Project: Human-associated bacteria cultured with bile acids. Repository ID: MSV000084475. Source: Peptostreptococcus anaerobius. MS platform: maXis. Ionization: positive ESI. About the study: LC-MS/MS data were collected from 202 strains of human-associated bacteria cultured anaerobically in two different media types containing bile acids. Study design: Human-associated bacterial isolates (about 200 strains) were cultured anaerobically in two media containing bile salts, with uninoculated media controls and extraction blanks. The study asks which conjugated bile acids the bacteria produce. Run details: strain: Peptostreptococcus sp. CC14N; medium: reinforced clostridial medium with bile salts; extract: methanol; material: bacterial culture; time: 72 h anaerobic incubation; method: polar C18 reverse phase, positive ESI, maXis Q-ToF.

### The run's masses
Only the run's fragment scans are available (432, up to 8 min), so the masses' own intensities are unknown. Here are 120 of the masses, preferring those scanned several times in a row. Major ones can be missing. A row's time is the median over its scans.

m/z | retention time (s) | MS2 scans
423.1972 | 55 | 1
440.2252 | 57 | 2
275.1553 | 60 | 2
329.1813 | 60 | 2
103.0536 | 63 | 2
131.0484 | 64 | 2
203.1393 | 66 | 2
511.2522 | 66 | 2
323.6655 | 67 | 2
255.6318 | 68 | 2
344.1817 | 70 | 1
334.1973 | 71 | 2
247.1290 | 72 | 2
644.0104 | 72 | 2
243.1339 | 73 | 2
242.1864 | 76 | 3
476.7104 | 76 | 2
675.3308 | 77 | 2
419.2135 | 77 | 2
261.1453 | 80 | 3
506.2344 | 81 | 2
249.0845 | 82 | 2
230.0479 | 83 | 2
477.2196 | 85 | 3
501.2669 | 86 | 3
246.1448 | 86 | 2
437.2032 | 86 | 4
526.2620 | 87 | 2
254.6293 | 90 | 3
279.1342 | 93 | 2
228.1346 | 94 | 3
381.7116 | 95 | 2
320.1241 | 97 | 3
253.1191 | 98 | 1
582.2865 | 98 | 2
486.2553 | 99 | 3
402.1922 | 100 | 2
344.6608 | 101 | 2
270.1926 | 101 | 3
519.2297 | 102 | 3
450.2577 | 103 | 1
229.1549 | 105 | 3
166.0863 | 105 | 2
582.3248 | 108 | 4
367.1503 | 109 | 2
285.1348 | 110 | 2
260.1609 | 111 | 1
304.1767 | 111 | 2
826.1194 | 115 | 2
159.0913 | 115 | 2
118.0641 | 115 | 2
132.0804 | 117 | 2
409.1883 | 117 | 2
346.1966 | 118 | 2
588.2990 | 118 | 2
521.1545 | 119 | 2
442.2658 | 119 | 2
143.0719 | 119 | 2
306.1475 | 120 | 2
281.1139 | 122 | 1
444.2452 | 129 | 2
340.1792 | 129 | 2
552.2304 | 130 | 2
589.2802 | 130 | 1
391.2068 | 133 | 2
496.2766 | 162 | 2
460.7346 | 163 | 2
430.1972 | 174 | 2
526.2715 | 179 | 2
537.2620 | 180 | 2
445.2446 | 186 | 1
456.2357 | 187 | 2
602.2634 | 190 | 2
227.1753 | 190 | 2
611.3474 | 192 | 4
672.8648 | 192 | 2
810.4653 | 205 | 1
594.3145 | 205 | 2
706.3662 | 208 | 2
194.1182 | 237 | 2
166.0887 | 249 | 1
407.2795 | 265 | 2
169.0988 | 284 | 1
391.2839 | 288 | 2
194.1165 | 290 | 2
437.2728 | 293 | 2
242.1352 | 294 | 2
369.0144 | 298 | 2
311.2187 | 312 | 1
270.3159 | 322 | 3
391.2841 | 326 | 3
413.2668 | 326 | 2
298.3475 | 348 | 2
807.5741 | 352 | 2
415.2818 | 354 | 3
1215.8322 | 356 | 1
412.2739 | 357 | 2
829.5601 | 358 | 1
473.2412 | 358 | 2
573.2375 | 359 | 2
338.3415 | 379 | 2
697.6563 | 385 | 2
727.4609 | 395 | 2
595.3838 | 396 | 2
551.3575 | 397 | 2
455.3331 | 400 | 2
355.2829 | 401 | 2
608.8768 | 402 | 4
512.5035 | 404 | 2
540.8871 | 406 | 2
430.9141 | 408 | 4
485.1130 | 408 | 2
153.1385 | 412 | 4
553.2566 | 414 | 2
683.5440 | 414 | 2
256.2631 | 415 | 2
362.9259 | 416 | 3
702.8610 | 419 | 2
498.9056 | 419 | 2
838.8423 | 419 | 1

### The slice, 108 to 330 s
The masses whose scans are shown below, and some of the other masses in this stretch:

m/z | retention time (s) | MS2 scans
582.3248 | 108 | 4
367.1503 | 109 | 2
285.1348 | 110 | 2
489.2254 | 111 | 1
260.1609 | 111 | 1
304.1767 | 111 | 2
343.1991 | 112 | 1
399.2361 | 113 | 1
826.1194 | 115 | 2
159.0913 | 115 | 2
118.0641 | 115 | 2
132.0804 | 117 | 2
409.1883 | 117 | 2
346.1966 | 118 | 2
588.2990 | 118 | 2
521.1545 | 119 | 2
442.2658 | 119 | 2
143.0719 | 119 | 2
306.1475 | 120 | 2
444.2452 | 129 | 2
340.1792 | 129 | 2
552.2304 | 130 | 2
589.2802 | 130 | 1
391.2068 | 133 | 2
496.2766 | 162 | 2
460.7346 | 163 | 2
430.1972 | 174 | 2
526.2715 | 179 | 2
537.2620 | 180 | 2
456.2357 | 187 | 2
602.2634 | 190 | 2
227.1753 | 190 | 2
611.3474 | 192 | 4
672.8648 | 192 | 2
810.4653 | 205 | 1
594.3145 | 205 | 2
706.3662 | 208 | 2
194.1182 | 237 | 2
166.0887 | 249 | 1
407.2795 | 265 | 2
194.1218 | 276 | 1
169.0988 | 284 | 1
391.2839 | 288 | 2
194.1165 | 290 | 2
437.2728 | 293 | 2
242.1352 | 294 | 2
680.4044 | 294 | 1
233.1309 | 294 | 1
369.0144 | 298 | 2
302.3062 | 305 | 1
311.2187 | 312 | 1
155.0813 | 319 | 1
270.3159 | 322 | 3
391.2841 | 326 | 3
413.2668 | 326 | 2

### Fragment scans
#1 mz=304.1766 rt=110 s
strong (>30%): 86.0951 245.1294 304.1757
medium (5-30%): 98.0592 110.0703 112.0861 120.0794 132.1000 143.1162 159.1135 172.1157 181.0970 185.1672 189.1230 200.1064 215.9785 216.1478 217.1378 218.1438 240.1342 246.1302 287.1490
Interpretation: Likely N=C(N)NCCCC1NC(=O)C(Cc2ccccc2)NC1=O or a close isomer (C15H21N5O2, [M+H]+).
Peak assignments: 304.1757: C15H22N5O2+ (precursor); 287.1490: C15H19N4O2+ loss of NH3; 245.1294: C14H17N2O2+ loss of CH5N3; 200.1064: C13H14NO+; 181.0970: C9H13N2O2+; 159.1135: C7H15N2O2+; 112.0861: C5H10N3+; 110.0703: C5H8N3+; 98.0592: C5H8NO+

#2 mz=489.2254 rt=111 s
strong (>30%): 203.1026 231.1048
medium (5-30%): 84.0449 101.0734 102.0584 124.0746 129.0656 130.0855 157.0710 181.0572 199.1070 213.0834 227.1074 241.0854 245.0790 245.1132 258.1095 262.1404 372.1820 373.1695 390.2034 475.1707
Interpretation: Small ions: 129.0656 C5H9N2O2+, 84.0449 C4H6NO+. No confident formula. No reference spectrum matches.

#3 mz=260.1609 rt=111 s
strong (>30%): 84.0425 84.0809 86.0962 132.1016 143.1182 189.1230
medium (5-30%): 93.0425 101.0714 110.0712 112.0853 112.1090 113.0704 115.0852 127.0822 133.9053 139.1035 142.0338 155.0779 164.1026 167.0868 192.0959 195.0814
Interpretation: C11H22N3O4+; most likely C11H21N3O4 as [M+H]+. No structure assigned. Likely class: Carboxylic acids and derivatives.
Peak assignments: 189.1230: C8H17N2O3+ loss of C3H5NO; 164.1026: C5H14N3O3+ loss of C6H8O; 143.1182: C7H15N2O+; 132.1016: C6H14NO2+; 113.0704: C5H9N2O+; 110.0712: C5H8N3+; 101.0714: C4H9N2O+; 86.0962: C5H12N+; 84.0809: C5H10N+
Chance of each structure for C11H21N3O4 [M+H]+: Gly-Ala-Ile, CCC(C)C(NC(=O)C(C)NC(=O)CN)C(=O)O: 15%; Ala-Gly-Ile, CCC(C)C(NC(=O)CNC(=O)C(C)N)C(=O)O: 5%; something else: 80%

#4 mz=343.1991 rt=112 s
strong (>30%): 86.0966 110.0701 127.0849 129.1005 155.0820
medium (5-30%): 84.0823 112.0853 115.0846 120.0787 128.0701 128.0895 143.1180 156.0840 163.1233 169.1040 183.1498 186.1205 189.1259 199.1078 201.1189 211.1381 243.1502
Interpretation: Ion formula probably C15H27N4O5+. This scan alone may not settle the call.

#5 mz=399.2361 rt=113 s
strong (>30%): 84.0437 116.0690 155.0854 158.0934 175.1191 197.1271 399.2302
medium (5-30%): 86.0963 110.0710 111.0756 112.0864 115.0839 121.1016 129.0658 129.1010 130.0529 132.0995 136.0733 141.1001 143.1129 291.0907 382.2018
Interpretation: Small ions: 155.0854 C12H11+, 129.0658 C5H9N2O2+, 121.1016 C9H13+, 112.0864 C5H10N3+, 110.0710 C5H8N3+, 86.0963 C5H12N+, 84.0437 C4H6NO+. No confident formula. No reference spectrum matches.

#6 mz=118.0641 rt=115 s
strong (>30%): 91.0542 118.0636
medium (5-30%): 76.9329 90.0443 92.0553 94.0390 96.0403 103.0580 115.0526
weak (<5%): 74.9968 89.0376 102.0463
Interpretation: Precursor loses HCN to 91.0542. Small ions: 91.0542 C7H7+. No confident formula. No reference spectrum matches.

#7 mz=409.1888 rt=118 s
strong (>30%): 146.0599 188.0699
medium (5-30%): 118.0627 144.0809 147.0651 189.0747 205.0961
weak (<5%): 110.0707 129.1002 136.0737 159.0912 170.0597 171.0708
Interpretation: The ion is C22H25N4O4+.
Peak assignments: 205.0961: C11H13N2O2+; 188.0699: C11H10NO2+; 146.0599: C9H8NO+; 144.0809: C10H10N+

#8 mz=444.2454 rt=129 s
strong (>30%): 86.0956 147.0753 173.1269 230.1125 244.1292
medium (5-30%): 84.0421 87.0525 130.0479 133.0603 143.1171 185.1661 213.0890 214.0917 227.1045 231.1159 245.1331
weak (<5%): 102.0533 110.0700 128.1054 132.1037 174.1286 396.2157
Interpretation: C19H34N5O7+; most likely C19H33N5O7 as [M+H]+. No structure assigned.
Peak assignments: 244.1292: C10H18N3O4+; 230.1125: C9H16N3O4+; 227.1045: C13H13N3O+•; 213.0890: C12H11N3O+•; 143.1171: C7H15N2O+; 133.0603: C4H9N2O3+; 86.0956: C5H12N+

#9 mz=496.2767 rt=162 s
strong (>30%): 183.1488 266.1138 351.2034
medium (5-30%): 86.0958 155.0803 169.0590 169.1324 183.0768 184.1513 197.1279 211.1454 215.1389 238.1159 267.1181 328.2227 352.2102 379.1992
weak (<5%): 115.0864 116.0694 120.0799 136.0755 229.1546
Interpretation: C23H38N5O7+; most likely C23H37N5O7 as [M+H]+. No structure assigned. Likely class: Polypeptides.
Peak assignments: 351.2034: C17H27N4O4+; 328.2227: C16H30N3O4+; 266.1138: C12H16N3O4+; 229.1546: C11H21N2O3+; 215.1389: C10H19N2O3+; 197.1279: C10H17N2O2+; 183.1488: C10H19N2O+; 183.0768: C8H11N2O3+; 155.0803: C5H9N5O+•; 136.0755: C8H10NO+; 120.0799: C8H10N+; 115.0864: C5H11N2O+; 86.0958: C5H12N+
Chance of each structure for C23H37N5O7 [M+H]+: CCC(C)C(NC(=O)C1CCCN1C(=O)CNC(=O)C1CCC(=O)N1)C(=O)NC(C(=O)O)C(C)C (in silico): 15%; CC(C)CC(NC(=O)C1CCCN1C(=O)CNC(=O)C1CCC(=O)N1)C(=O)NC(C(=O)O)C(C)C (in silico): 4%; something else: 81%

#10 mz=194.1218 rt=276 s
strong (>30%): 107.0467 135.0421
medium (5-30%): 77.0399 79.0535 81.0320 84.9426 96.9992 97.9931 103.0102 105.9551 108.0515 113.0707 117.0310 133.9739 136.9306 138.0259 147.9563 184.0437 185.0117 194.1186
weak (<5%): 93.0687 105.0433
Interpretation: No confident formula. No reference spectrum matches.

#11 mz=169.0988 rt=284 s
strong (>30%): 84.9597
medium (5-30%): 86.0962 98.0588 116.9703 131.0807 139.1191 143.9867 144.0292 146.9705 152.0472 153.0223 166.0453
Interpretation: Small ions: 86.0962 C5H12N+. No confident formula. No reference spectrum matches.

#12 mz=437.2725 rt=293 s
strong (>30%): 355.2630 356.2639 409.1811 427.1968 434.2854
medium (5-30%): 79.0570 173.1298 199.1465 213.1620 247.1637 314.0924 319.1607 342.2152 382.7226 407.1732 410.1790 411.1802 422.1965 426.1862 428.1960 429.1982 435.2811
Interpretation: Ion formula probably C25H41O4S+. This scan alone may not settle the call. Much of the strong signal is not assigned to this ion.

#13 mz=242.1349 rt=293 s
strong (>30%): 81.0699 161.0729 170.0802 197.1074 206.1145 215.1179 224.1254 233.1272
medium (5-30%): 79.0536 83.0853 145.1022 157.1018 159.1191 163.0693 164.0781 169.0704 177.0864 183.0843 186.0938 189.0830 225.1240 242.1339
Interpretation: Precursor loses 2 H2O to 206.1145. Small ions: 83.0853 C6H11+. No confident formula. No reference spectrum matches.

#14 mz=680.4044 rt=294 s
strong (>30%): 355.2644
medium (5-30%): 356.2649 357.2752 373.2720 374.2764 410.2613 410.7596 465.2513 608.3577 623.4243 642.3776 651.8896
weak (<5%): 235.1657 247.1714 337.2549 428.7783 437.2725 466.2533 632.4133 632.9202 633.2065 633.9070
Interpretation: Ion formula probably C36H58NO11+. This scan alone may not settle the call.
Peak assignments: 608.3577: C36H50NO7+; 437.2725: C21H41O9+; 373.2720: C24H37O3+; 355.2644: C24H35O2+

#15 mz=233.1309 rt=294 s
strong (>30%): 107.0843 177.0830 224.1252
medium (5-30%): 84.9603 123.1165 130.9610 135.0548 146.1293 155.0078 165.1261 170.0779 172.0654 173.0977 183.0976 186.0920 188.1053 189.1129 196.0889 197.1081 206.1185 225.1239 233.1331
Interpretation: Small ions: 123.1165 C9H15+. No confident formula. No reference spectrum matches.

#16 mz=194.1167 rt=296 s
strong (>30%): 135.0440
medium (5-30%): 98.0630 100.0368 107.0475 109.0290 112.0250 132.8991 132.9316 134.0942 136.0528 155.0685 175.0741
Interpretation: The ion is C11H16NO2+. This scan alone may not settle the call.
Peak assignments: 136.0528: C8H8O2+•; 135.0440: C8H7O2+ loss of C3H9N; 109.0290: C6H5O2+ loss of C5H11N

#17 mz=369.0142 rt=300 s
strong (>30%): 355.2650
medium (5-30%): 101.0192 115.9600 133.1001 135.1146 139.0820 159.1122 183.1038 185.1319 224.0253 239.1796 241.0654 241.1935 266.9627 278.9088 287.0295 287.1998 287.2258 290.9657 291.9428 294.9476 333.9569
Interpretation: Precursor loses C6H6 to 290.9657. No confident formula. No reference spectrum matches.

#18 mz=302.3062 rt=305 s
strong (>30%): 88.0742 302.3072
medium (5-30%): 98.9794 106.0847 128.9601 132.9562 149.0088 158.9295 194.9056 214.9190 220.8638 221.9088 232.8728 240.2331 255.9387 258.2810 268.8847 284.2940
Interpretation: Ion formula probably C18H40NO2+.

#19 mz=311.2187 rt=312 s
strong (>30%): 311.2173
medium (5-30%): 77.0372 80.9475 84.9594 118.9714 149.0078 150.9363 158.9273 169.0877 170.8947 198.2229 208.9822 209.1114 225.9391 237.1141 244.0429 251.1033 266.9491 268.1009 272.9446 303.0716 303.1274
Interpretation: Ion formula probably C16H32NaO4+. Another ion of the same compound would help confirm this.

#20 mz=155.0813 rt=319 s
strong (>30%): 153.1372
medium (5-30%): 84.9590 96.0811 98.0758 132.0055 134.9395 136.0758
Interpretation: Ion formula probably C7H11N2O2+. Much of the strong signal is not assigned to this ion.

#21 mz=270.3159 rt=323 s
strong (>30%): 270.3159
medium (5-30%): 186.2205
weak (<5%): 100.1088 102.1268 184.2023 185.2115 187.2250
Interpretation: The ion is C18H40N+. This scan alone may not settle the call.
Peak assignments: 270.3159: C18H40N+ (precursor); 186.2205: C12H28N+ loss of C6H12; 102.1268: C6H16N+

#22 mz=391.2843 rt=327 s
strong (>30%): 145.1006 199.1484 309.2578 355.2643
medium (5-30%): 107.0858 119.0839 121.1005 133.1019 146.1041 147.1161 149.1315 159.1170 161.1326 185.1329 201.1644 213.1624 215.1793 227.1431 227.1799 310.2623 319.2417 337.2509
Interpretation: Putatively 12-Ketolithocholic acid (C24H38O4, [M+H]+): CC(CCC(=O)O)C1CCC2C3CCC4CC(O)CCC4(C)C3CC(=O)C12C.
Peak assignments: 355.2643: C24H35O2+ loss of 2 H2O; 337.2509: C24H33O+ loss of 3 H2O; 319.2417: C24H31+; 309.2578: C23H33+; 227.1799: C17H23+; 215.1793: C16H23+; 201.1644: C15H21+; 199.1484: C15H19+; 185.1329: C14H17+; 161.1326: C12H17+; 159.1170: C12H15+; 149.1315: C11H17+; 147.1161: C11H15+; 145.1006: C11H13+; 133.1019: C10H13+; 121.1005: C9H13+; 107.0858: C8H11+

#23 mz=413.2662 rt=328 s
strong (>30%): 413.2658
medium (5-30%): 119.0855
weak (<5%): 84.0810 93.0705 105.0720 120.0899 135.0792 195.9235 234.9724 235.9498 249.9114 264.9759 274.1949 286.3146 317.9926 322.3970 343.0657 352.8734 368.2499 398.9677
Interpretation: Appears at about the same time as scan 22, and the two masses fit one molecule, C24H38O4, as [M+H]+ there and [M+Na]+ here. From this scan alone: [M+Na]+ of C24H38O4; a weak lead is 7alpha-hydroxy-3-oxo-5beta-cholan-24-oate, CC(CCC(=O)O)C1CCC2C3C(O)CC4CC(=O)CCC4(C)C3CCC12C or something close to it. This scan alone may not settle the call.
Peak assignments: 413.2658: C24H38NaO4+ (precursor); 119.0855: C9H11+; 93.0705: C7H9+
Chance of each structure for C24H38O4 [M+Na]+: 7alpha-hydroxy-3-oxo-5beta-cholan-24-oate, CC(CCC(=O)O)C1CCC2C3C(O)CC4CC(=O)CCC4(C)C3CCC12C: 19%; CC(CCC(=O)O)C1CCC2C3CC(=O)C4CC(O)CCC4(C)C3CCC12C: 12%; Apocholic acid, CC(CCC(=O)O)C1CCC2=C3CCC4CC(O)CCC4(C)C3CC(O)C21C: 10%; 3beta-Hydroxy-11-oxo-5beta-cholan-24-oic Acid, CC(CCC(=O)O)C1CCC2C3CCC4CC(O)CCC4(C)C3C(=O)CC12C: 5%; something else: 54%

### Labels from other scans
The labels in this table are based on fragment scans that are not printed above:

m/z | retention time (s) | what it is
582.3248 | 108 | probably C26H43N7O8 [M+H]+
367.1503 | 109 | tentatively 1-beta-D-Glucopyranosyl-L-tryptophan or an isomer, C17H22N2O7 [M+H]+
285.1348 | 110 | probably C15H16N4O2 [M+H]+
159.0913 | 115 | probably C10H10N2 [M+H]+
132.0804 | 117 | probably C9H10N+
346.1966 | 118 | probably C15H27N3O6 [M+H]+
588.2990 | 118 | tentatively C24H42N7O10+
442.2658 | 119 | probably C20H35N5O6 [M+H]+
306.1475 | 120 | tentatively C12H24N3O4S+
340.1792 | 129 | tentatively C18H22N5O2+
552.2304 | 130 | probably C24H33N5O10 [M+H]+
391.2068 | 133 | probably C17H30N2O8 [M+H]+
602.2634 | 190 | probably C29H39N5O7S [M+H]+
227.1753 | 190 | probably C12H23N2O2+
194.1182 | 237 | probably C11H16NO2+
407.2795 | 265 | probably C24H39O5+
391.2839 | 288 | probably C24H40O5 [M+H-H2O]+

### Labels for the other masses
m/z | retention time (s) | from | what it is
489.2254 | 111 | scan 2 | unknown
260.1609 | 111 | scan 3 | probably C11H21N3O4 [M+H]+
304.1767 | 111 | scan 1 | likely N=C(N)NCCCC1NC(=O)C(Cc2ccccc2)NC1=O or an isomer, C15H21N5O2 [M+H]+
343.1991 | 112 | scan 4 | tentatively C15H27N4O5+
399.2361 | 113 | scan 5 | unknown
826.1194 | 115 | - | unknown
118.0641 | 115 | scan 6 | unknown
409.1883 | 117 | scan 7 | C22H25N4O4+
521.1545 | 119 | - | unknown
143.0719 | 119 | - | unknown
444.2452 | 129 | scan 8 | probably C19H33N5O7 [M+H]+
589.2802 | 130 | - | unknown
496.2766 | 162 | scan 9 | probably C23H37N5O7 [M+H]+
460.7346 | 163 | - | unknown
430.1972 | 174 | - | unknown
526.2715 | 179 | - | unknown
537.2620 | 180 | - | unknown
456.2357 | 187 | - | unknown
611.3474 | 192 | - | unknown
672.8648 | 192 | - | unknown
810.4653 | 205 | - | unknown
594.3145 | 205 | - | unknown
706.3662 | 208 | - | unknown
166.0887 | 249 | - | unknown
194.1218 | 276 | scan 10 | unknown
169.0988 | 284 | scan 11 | unknown
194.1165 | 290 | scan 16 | probably C11H16NO2+
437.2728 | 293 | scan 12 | tentatively C25H41O4S+ (the spectrum may be mixed)
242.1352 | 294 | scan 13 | unknown
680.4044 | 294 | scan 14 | tentatively C36H58NO11+
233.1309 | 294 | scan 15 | unknown
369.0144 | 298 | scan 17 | unknown
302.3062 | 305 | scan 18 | tentatively C18H40NO2+
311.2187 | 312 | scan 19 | tentatively C16H32NaO4+
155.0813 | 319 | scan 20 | tentatively C7H11N2O2+ (the spectrum may be mixed)
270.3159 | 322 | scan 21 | probably C18H40N+
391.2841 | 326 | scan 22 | putatively 12-Ketolithocholic acid, C24H38O4 [M+H]+
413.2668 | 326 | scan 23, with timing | tentatively 7alpha-hydroxy-3-oxo-5beta-cholan-24-oate or an isomer, C24H38O4 [M+Na]+, though it may just be [M+Na]+ of the molecule that gives 391.2841 (putatively 12-Ketolithocholic acid)